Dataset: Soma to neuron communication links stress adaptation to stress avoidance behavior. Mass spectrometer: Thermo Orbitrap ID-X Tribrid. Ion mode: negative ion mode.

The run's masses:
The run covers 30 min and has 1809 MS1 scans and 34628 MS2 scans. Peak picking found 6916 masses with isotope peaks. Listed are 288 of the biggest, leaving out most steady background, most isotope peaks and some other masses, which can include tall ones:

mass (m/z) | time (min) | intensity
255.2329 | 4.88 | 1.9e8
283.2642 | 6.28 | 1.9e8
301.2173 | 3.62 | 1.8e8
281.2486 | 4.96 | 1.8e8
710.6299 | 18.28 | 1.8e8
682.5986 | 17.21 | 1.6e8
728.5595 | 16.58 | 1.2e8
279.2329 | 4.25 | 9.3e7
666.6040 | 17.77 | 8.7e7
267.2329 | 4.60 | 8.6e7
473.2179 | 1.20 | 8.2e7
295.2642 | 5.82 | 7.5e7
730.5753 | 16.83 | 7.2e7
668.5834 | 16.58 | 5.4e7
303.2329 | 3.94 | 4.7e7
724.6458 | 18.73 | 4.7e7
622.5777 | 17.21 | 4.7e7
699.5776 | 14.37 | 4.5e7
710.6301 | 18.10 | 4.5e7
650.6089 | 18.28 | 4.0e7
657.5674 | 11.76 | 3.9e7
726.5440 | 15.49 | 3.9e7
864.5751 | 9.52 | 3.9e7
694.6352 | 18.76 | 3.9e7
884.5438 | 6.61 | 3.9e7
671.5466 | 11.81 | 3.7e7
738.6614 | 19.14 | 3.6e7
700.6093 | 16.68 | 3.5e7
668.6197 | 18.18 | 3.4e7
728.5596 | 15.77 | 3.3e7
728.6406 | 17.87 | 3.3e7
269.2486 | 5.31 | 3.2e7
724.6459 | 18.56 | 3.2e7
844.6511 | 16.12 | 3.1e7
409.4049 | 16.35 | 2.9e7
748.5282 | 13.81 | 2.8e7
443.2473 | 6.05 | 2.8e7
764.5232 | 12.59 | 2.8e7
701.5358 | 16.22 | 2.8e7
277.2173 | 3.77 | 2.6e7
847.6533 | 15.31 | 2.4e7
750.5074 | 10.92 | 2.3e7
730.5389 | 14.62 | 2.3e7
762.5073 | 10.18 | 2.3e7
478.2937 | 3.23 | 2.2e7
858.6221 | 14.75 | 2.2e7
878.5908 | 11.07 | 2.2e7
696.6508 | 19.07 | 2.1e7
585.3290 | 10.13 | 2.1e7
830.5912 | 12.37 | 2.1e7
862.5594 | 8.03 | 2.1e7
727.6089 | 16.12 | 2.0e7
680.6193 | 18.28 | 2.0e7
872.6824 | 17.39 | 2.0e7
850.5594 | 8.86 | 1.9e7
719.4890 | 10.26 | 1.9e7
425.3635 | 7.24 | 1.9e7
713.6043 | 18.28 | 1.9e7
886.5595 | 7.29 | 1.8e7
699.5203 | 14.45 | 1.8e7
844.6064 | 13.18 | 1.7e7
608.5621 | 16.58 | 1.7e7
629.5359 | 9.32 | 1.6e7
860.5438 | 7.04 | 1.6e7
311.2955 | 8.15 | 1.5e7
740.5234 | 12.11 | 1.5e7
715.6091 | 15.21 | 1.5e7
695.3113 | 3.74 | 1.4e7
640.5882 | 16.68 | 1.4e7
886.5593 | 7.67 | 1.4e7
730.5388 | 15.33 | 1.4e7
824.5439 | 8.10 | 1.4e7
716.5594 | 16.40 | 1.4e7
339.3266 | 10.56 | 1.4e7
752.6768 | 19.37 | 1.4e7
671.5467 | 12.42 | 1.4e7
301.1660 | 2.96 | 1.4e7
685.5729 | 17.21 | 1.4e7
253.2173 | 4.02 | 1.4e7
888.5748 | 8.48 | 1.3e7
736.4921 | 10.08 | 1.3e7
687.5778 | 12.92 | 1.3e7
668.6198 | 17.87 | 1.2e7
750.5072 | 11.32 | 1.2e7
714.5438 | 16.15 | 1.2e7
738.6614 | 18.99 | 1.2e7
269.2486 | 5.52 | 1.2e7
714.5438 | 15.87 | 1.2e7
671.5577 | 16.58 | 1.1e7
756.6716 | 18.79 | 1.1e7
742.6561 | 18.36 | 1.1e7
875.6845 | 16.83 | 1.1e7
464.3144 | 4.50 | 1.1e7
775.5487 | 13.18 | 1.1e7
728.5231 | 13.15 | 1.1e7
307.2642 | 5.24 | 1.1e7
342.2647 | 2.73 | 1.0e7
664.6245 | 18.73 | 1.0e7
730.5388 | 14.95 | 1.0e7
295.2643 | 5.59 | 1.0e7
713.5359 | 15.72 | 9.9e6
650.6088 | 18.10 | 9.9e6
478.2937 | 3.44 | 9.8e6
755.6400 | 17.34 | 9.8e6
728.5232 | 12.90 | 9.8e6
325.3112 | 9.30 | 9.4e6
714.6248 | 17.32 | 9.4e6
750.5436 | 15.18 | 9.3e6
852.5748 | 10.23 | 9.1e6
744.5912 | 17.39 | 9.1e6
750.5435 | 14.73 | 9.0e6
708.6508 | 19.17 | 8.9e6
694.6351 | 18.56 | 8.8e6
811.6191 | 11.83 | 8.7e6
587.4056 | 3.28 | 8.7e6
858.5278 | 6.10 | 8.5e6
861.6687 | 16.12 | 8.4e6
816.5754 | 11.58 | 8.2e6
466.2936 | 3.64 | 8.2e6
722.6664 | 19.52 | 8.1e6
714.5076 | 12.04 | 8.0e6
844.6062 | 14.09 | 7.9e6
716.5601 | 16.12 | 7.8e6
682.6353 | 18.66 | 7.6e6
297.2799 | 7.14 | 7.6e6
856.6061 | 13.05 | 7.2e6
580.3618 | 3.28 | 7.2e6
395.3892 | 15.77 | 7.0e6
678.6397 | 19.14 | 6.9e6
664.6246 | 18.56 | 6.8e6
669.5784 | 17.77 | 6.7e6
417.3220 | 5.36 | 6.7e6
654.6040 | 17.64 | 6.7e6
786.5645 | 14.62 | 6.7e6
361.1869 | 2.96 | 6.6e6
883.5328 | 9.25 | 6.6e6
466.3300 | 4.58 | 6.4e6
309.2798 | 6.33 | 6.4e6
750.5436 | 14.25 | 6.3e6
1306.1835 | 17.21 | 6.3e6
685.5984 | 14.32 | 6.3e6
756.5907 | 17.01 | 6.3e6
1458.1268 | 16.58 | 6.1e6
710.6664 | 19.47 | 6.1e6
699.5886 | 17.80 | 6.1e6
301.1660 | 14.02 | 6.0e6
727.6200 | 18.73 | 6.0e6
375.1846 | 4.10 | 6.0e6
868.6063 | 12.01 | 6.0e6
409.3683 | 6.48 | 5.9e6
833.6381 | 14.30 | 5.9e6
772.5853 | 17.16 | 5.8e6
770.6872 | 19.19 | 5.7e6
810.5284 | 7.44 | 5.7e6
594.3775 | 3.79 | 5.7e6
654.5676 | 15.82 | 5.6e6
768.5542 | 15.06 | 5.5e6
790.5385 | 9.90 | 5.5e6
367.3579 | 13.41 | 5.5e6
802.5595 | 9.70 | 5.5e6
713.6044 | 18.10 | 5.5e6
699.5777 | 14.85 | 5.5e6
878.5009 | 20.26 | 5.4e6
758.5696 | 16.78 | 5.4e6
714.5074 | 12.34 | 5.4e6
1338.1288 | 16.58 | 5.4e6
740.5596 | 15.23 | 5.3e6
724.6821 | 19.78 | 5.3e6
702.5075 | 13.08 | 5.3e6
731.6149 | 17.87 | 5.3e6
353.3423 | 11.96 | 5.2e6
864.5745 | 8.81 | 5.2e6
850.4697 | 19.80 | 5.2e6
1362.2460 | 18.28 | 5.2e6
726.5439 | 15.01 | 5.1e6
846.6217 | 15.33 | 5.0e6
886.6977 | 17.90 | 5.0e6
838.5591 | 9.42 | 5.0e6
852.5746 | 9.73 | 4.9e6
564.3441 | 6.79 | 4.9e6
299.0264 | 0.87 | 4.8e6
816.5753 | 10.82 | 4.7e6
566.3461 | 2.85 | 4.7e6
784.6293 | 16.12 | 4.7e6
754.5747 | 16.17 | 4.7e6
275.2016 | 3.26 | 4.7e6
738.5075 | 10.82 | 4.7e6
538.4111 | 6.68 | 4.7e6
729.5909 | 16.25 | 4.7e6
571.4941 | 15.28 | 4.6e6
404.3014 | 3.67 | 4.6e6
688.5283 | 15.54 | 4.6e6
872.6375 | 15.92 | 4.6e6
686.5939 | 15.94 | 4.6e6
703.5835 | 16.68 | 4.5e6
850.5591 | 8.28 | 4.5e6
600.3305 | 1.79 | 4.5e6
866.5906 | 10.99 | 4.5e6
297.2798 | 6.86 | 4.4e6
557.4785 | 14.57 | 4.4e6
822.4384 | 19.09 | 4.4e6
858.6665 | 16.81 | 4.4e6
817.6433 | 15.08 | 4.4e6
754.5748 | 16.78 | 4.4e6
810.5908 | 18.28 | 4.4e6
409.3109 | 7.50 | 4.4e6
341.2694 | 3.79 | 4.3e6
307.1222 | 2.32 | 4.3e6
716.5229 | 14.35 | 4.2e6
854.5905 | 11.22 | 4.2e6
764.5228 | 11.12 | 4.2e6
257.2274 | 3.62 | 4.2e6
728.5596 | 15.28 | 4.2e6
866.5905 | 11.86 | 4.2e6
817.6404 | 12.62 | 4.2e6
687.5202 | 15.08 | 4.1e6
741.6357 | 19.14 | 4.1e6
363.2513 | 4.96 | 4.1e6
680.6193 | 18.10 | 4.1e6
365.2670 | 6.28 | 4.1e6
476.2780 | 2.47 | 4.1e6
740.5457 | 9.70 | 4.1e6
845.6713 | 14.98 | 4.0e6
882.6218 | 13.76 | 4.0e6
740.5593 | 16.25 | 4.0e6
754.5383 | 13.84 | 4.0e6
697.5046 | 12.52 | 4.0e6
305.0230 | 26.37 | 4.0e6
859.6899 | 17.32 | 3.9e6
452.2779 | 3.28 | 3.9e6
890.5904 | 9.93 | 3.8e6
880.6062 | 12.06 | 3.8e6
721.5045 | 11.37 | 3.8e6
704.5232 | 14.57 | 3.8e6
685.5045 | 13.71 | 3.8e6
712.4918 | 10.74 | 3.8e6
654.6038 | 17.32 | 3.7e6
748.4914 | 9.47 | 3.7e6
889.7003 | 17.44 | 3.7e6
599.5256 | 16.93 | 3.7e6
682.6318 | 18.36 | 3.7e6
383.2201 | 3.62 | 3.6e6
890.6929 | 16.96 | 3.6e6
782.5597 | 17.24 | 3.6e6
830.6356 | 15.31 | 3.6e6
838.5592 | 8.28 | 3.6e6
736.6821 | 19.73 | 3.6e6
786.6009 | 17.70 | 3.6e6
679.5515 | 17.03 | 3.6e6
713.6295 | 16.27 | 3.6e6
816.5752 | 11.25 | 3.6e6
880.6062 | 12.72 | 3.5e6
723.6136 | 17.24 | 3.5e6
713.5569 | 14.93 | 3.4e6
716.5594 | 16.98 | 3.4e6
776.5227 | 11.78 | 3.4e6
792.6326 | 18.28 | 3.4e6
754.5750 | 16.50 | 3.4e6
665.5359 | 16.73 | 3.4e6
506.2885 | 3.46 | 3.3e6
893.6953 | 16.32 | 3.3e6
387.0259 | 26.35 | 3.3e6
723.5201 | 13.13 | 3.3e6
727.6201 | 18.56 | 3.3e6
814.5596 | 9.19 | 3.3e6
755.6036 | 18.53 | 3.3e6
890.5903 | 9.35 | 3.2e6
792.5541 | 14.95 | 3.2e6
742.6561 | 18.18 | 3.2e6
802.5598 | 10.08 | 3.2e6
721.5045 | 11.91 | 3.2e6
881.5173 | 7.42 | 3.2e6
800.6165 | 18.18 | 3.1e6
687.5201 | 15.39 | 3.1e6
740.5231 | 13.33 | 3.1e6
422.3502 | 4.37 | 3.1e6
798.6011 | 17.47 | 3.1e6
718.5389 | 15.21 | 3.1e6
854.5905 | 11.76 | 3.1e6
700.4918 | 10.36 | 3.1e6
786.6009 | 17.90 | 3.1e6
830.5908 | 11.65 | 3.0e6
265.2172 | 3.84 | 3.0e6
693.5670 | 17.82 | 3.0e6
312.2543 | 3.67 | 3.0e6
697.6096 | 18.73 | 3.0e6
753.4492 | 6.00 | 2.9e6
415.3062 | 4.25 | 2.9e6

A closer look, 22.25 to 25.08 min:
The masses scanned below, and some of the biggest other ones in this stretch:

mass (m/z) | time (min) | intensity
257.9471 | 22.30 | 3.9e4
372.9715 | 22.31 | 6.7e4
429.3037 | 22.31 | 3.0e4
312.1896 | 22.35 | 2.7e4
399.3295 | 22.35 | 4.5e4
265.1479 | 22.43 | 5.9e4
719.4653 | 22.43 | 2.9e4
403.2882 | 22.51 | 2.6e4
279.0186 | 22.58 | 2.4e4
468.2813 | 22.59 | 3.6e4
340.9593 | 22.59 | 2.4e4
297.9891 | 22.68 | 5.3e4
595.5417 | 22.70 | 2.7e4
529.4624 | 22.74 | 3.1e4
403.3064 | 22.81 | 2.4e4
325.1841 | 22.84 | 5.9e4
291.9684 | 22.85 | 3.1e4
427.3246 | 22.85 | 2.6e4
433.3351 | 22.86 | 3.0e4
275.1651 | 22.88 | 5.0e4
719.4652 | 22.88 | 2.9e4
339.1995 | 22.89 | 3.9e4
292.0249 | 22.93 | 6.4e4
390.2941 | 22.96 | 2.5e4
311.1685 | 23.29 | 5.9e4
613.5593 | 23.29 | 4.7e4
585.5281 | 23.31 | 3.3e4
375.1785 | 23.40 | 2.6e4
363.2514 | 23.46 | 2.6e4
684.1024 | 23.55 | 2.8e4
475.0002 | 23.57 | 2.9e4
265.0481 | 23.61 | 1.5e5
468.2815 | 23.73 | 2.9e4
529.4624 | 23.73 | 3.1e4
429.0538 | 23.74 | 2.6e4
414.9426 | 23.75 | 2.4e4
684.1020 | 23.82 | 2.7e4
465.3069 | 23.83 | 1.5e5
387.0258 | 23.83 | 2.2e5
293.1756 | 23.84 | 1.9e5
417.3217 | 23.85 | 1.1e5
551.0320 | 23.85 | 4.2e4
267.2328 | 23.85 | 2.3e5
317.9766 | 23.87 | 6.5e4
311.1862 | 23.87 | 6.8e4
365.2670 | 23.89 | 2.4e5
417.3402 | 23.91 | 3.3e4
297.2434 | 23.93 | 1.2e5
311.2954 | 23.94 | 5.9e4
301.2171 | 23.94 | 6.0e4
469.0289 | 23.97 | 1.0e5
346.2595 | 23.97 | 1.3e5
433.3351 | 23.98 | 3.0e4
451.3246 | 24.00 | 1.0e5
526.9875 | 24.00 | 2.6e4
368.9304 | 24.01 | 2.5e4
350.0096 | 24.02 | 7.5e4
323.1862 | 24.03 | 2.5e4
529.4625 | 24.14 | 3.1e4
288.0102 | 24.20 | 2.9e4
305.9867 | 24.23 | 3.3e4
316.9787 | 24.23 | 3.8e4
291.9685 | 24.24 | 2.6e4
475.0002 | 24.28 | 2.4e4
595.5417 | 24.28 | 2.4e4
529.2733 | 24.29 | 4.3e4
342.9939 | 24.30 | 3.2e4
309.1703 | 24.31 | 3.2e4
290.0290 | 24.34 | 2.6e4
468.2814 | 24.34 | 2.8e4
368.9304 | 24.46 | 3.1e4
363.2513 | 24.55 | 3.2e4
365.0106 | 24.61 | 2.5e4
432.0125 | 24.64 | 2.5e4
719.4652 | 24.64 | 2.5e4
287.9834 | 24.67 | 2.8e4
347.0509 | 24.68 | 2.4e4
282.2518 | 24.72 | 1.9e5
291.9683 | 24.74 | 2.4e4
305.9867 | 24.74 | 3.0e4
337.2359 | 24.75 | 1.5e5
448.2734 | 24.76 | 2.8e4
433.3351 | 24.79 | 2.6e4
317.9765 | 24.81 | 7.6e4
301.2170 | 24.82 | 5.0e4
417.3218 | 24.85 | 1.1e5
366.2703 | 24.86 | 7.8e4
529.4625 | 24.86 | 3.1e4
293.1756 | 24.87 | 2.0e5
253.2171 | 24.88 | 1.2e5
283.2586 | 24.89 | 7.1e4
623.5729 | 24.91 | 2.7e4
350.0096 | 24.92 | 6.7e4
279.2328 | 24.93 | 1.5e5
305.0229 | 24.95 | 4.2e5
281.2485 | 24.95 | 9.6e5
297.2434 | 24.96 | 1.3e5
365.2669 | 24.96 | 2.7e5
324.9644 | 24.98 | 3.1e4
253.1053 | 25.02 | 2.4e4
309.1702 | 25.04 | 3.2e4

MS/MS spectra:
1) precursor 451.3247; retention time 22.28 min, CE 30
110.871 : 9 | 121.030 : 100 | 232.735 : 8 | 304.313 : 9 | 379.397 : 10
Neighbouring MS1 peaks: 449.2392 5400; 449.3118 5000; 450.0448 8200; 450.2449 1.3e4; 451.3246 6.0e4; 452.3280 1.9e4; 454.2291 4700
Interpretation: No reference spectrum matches. Formula candidates: C27H47O3S- 0.82. Top candidate: [M-H]- of C27H48O3S.

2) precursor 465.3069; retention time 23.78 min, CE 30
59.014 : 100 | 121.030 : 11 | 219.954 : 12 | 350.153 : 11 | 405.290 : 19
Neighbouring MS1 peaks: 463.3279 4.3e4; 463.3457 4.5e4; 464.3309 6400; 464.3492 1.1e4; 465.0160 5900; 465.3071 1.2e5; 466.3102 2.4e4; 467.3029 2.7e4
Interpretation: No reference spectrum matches. Formula candidates: C23H45O9- 0.52.

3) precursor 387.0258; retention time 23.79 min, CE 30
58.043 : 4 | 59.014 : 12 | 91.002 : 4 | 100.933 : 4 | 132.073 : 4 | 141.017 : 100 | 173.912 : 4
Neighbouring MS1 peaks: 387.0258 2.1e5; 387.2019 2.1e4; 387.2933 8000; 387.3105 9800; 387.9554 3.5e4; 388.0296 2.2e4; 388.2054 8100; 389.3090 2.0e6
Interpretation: Reads as salt cluster ion (C10H15O10Na4-).

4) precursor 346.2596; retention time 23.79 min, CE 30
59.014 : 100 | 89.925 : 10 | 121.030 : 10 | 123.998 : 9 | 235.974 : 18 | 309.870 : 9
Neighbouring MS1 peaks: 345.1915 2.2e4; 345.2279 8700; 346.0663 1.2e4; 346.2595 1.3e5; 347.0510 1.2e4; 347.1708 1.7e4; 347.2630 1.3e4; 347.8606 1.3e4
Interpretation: Ion formula C18H36NO5-; adduct and structure open.
Chance of each structure for C16H33NO3 [M+CH3COO]-: Lauryl diethanolamide, CCCCCCCCCCCC(=O)N(CCO)CCO: 0.28; N-[2-(2-hydroxyethoxy)ethyl]dodecanamide, CCCCCCCCCCCC(=O)NCCOCCO: 0.04; something else: 0.68

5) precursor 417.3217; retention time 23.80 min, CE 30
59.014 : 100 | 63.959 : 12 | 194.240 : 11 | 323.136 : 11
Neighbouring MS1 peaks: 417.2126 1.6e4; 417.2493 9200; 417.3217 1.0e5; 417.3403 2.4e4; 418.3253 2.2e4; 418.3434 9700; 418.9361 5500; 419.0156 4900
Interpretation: Ion formula C23H45O6-; adduct and structure open.

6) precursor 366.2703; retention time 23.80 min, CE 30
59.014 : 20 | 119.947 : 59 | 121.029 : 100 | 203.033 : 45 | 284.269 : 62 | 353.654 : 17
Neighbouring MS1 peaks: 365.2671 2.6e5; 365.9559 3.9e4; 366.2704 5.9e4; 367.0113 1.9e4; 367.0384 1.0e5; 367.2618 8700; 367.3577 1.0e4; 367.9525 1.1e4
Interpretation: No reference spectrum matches. Formula: undetermined. The spectrum may be mixed.

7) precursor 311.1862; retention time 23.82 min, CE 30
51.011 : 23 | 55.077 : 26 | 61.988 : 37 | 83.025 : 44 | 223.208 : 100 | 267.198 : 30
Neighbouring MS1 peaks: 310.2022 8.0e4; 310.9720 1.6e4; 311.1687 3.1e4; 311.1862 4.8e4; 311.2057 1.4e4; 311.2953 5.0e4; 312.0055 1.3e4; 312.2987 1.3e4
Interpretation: Ion formula C17H27O5-; adduct and structure open. A better scan would help confirm this. The spectrum may be mixed.

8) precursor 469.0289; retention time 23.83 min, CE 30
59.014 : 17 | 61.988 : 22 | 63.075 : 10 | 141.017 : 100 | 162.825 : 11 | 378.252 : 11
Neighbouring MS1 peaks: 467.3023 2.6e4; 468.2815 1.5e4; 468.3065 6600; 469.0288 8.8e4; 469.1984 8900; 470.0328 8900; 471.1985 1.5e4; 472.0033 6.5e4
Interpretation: Reads as salt cluster ion (C12H18O12Na5-).

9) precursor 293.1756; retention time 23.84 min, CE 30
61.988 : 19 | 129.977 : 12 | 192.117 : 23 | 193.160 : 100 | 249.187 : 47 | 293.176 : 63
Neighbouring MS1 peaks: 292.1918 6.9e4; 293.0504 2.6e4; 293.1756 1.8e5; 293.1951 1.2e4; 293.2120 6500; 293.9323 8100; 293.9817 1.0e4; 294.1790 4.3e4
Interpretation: Ion formula C17H25O4-; adduct and structure open.

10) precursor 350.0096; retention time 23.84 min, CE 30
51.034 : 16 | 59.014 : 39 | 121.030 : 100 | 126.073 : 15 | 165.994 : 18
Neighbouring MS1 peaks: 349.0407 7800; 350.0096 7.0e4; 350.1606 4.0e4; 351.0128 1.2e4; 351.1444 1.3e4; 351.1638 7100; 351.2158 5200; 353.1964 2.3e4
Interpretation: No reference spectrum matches. Formula candidates: C13H10N3O5P2- 0.23.

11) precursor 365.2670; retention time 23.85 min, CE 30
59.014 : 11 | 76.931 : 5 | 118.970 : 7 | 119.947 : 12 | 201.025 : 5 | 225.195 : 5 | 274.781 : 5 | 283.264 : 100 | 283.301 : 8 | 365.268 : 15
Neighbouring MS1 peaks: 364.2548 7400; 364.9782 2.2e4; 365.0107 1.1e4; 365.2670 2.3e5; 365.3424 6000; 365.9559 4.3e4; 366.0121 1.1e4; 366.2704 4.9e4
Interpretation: Ion formula probably C20H38NaO4-. Another ion of the same compound would help confirm this.

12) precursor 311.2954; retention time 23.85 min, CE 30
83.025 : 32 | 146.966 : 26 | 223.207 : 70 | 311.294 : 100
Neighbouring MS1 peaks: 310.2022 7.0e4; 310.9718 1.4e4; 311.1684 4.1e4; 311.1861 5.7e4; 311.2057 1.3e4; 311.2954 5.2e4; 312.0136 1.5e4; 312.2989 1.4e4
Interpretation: Ion formula C20H39O2-; adduct and structure open.

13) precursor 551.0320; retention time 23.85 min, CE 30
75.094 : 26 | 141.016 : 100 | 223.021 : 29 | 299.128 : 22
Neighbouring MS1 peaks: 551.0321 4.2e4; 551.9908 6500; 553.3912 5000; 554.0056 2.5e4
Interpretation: Reads as salt cluster ion (C14H21O14Na6-). A better scan would help confirm this.

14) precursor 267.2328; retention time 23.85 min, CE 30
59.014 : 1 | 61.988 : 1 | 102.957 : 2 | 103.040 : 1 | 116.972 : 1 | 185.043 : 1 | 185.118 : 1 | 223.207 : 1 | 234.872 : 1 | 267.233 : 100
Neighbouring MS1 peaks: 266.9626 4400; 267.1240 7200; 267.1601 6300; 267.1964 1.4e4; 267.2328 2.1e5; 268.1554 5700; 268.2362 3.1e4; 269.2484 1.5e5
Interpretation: Ion formula probably C17H31O2-.

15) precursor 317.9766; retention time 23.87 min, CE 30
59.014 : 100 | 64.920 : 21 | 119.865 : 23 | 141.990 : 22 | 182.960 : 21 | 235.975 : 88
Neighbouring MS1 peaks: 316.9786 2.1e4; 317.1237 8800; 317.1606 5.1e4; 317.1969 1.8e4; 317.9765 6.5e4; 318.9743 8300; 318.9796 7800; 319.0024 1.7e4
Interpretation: Likely inorganic or metal-containing ion.

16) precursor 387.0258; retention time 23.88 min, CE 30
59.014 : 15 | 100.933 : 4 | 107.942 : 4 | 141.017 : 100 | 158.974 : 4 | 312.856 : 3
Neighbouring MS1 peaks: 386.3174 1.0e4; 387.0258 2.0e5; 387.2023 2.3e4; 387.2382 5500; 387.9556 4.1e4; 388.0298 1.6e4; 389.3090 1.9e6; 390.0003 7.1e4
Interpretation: Reads as salt cluster ion (C10H15O10Na4-).

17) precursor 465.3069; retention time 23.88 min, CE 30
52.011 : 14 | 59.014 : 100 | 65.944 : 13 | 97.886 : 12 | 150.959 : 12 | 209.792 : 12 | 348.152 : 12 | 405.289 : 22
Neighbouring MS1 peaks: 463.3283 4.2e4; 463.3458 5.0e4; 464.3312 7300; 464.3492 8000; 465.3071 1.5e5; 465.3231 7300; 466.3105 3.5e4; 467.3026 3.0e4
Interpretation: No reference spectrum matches. Formula candidates: C23H45O9- 0.18.

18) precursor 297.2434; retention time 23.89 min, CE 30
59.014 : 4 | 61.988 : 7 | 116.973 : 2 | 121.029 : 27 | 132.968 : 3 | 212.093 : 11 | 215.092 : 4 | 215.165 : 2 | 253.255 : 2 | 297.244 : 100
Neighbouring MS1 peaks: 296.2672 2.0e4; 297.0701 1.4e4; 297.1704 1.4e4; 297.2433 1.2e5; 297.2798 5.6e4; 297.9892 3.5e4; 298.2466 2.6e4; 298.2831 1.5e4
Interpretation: Ion formula C18H33O3-; adduct and structure open. The spectrum may be mixed.

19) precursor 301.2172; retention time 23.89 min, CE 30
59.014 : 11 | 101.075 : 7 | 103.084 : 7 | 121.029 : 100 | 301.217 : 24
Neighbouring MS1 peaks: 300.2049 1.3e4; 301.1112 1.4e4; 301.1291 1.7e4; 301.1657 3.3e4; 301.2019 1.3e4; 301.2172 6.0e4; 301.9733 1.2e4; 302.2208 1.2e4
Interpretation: Ion formula C20H29O2-; adduct and structure open.

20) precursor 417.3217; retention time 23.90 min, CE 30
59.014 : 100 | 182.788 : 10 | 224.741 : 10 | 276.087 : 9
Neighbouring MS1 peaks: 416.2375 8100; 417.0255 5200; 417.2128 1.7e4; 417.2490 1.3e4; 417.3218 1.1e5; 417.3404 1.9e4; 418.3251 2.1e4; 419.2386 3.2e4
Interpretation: Ion formula C23H45O6-; adduct and structure open.

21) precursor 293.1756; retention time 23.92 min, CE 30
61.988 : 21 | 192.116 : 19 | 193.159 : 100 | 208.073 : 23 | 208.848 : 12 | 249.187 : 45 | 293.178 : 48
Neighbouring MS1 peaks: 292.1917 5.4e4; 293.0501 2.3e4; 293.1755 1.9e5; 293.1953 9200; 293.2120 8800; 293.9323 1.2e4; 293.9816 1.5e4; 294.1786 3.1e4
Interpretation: Ion formula C17H25O4-; adduct and structure open.

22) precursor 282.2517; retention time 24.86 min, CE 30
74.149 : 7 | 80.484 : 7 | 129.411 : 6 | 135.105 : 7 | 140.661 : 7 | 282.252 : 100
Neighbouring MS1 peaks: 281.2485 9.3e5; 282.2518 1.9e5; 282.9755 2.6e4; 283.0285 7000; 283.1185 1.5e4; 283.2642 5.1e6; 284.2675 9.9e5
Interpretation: Ion formula probably C18H33O2-. What was isolated is the M+1 isotope of that ion.

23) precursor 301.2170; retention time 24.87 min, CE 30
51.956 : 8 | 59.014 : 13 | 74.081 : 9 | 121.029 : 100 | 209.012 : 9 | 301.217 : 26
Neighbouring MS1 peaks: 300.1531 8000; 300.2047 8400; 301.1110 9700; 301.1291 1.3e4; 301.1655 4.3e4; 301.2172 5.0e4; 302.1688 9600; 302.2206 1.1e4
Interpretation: C20H29O2-; most likely C20H30O2 as [M-H]-. No structure assigned. The spectrum may be mixed.

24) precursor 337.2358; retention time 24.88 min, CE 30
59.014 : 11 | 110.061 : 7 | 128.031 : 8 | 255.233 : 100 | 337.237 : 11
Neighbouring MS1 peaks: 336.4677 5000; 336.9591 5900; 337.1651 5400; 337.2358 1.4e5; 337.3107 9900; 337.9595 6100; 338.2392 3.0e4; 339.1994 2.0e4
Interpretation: C18H34NaO4-; most likely C17H34O2 as [M-H+HCOONa]-. No structure assigned. Another ion of the same compound would help confirm this.

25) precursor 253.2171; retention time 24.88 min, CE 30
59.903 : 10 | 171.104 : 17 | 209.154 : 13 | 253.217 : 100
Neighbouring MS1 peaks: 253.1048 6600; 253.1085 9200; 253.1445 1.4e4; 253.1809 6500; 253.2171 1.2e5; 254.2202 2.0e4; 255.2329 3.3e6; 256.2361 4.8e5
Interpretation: Ion formula probably C16H29O2-.

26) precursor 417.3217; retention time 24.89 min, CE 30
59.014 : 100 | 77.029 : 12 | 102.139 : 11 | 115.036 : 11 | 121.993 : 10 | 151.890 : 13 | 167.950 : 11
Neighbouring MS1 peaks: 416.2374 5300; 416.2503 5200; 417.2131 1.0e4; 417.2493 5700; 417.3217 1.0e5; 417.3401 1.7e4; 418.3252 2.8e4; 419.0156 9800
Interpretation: Ion formula probably C23H45O6-.

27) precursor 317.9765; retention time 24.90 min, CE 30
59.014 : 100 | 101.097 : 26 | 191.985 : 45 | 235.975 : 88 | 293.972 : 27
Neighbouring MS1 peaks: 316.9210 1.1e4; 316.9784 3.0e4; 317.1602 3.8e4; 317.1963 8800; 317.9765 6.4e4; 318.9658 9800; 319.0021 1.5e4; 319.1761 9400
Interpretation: Reads as salt cluster ion (C6H11NO8PNaK-). A better scan would help confirm this.

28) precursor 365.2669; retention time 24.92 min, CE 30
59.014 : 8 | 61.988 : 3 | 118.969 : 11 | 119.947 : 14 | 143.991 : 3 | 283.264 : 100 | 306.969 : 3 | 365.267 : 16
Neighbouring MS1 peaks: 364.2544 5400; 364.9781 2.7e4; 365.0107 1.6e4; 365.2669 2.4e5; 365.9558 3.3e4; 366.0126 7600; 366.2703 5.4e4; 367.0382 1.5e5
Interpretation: Ion formula probably C20H38NaO4-. Another ion of the same compound would help confirm this.

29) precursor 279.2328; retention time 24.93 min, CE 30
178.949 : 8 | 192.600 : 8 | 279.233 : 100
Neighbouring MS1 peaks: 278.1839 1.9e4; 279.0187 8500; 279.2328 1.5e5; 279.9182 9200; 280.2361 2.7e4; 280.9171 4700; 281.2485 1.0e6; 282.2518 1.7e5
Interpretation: Ion formula C18H31O2-; adduct and structure open. A better scan would help confirm this.

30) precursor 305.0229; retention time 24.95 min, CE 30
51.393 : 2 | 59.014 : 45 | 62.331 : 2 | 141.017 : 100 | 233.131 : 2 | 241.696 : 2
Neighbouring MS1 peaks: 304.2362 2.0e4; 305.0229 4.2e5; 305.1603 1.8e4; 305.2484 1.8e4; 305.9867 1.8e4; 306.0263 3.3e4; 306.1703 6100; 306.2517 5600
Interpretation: Reads as salt cluster ion (C8H12O8Na3-). A better scan would help confirm this.

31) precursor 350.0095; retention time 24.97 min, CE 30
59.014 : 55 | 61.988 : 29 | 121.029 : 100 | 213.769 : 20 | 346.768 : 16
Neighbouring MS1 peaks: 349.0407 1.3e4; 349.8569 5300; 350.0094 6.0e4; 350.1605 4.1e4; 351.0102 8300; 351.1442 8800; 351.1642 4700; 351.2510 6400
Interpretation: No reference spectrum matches. Formula: undetermined.

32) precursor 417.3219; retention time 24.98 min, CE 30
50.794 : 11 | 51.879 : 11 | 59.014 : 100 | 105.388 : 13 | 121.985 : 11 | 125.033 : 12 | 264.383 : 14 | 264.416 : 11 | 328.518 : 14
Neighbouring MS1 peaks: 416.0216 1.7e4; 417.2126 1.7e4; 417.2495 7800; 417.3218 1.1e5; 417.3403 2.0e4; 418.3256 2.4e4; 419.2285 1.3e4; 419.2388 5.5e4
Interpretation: Ion formula C23H45O6-; adduct and structure open.

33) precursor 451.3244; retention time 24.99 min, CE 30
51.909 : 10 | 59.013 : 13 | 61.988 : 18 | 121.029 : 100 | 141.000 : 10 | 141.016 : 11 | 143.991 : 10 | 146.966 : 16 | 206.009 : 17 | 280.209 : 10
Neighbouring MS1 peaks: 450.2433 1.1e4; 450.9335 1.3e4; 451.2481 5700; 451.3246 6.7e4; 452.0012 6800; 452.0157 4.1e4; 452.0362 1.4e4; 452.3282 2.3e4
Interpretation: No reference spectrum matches. Formula: undetermined. The spectrum may be mixed.

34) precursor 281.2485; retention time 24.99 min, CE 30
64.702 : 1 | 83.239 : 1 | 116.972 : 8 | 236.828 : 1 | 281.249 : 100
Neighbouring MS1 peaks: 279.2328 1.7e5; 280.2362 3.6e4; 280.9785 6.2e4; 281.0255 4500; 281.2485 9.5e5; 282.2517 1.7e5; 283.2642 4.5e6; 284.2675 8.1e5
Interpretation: Ion formula probably C18H33O2-. A better scan would help confirm this.

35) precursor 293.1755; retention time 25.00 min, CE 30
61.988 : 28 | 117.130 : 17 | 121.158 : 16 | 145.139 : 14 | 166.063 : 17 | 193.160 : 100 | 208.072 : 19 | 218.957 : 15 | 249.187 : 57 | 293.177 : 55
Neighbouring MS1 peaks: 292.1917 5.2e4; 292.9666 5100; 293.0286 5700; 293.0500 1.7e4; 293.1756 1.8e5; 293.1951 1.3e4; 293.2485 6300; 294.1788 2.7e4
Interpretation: Ion formula C17H25O4-; adduct and structure open. A better scan would help confirm this.

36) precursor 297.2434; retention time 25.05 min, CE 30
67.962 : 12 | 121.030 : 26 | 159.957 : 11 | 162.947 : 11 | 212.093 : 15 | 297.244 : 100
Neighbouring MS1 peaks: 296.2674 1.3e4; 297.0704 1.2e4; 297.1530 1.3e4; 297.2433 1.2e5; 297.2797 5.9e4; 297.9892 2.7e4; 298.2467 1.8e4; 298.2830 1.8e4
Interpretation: Ion formula probably C18H33O3-. A better scan would help confirm this. The spectrum may be mixed.

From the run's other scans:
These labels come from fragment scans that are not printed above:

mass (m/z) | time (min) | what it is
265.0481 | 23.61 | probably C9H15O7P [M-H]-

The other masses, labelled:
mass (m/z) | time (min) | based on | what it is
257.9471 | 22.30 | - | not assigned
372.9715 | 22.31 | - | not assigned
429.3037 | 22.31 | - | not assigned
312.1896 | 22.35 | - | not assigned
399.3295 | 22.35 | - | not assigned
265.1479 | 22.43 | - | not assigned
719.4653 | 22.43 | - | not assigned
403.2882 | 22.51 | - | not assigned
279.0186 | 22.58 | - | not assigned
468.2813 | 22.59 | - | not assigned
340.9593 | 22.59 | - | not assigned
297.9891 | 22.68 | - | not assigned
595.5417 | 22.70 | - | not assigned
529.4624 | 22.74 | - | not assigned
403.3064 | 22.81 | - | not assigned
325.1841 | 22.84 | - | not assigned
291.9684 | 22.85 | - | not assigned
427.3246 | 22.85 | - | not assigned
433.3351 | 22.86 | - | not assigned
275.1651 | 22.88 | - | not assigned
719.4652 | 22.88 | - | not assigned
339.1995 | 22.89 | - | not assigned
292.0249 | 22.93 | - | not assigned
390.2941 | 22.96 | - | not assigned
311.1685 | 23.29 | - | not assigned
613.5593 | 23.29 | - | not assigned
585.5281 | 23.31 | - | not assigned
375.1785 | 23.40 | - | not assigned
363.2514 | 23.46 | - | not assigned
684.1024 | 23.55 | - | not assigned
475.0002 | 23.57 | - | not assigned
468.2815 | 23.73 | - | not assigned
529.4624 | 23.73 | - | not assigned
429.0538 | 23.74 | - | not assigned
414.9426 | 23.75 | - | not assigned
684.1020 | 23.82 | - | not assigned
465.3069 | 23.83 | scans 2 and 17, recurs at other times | not assigned (perhaps background, or a peak's tail)
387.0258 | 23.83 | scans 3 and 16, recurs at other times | probably a salt cluster ion (perhaps background, or a peak's tail)
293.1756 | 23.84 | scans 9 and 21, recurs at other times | C17H25O4- (perhaps background, or a peak's tail)
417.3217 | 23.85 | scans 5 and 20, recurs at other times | C23H45O6- (perhaps background, or a peak's tail)
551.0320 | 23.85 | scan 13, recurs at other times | probably a salt cluster ion (perhaps background, or a peak's tail)
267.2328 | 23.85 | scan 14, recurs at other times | tentatively C17H31O2- (perhaps background, or a peak's tail)
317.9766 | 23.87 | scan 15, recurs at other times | probably an inorganic or metal-containing ion (perhaps background, or a peak's tail)
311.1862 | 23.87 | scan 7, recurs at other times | probably C17H27O5- (the spectrum may be mixed) (perhaps background, or a peak's tail)
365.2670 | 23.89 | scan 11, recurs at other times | tentatively C20H38NaO4- (perhaps background, or a peak's tail)
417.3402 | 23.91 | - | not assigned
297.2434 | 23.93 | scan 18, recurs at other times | probably C18H33O3- (the spectrum may be mixed) (perhaps background, or a peak's tail)
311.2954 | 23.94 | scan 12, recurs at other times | C20H39O2- (perhaps background, or a peak's tail)
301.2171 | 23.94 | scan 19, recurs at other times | C20H29O2- (perhaps background, or a peak's tail)
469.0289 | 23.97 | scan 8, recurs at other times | probably a salt cluster ion (perhaps background, or a peak's tail)
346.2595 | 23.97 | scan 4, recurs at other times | C18H36NO5- (perhaps background, or a peak's tail)
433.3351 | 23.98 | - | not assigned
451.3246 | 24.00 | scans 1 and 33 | not assigned
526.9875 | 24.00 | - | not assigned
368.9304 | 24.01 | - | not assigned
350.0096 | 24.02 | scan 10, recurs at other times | not assigned (perhaps background, or a peak's tail)
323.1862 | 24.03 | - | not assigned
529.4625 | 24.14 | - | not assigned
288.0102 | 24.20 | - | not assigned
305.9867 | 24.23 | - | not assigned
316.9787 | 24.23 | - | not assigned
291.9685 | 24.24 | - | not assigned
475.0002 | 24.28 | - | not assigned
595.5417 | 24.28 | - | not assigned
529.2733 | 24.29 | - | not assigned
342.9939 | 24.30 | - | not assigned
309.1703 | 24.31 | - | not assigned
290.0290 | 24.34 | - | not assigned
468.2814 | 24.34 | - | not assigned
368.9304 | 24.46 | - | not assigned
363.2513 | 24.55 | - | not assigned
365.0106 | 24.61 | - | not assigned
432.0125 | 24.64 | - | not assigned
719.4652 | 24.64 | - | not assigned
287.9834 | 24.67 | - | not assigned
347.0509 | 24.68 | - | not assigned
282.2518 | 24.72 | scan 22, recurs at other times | perhaps an isotope peak of C18H33O2- (perhaps background, or a peak's tail)
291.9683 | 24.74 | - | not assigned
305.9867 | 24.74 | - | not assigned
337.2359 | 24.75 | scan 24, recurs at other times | probably C17H34O2 [M-H+HCOONa]- (perhaps background, or a peak's tail)
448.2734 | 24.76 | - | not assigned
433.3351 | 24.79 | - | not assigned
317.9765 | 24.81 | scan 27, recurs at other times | probably a salt cluster ion (perhaps background, or a peak's tail)
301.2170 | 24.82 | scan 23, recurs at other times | probably C20H30O2 [M-H]- (the spectrum may be mixed) (perhaps background, or a peak's tail)
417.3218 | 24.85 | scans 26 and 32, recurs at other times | tentatively C23H45O6- (perhaps background, or a peak's tail)
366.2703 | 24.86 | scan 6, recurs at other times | not assigned (perhaps background, or a peak's tail)
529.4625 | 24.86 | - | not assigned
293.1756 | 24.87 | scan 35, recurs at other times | probably C17H25O4- (perhaps background, or a peak's tail)
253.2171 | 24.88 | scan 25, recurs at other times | tentatively C16H29O2- (perhaps background, or a peak's tail)
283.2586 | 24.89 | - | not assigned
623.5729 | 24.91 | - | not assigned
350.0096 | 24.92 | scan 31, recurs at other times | not assigned (perhaps background, or a peak's tail)
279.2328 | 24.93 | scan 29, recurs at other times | probably C18H31O2- (perhaps background, or a peak's tail)
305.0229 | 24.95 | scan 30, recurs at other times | probably a salt cluster ion (perhaps background, or a peak's tail)
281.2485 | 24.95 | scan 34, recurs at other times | tentatively C18H33O2- (perhaps background, or a peak's tail)
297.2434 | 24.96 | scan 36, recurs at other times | tentatively C18H33O3- (the spectrum may be mixed) (perhaps background, or a peak's tail)
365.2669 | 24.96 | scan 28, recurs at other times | tentatively C20H38NaO4- (perhaps background, or a peak's tail)
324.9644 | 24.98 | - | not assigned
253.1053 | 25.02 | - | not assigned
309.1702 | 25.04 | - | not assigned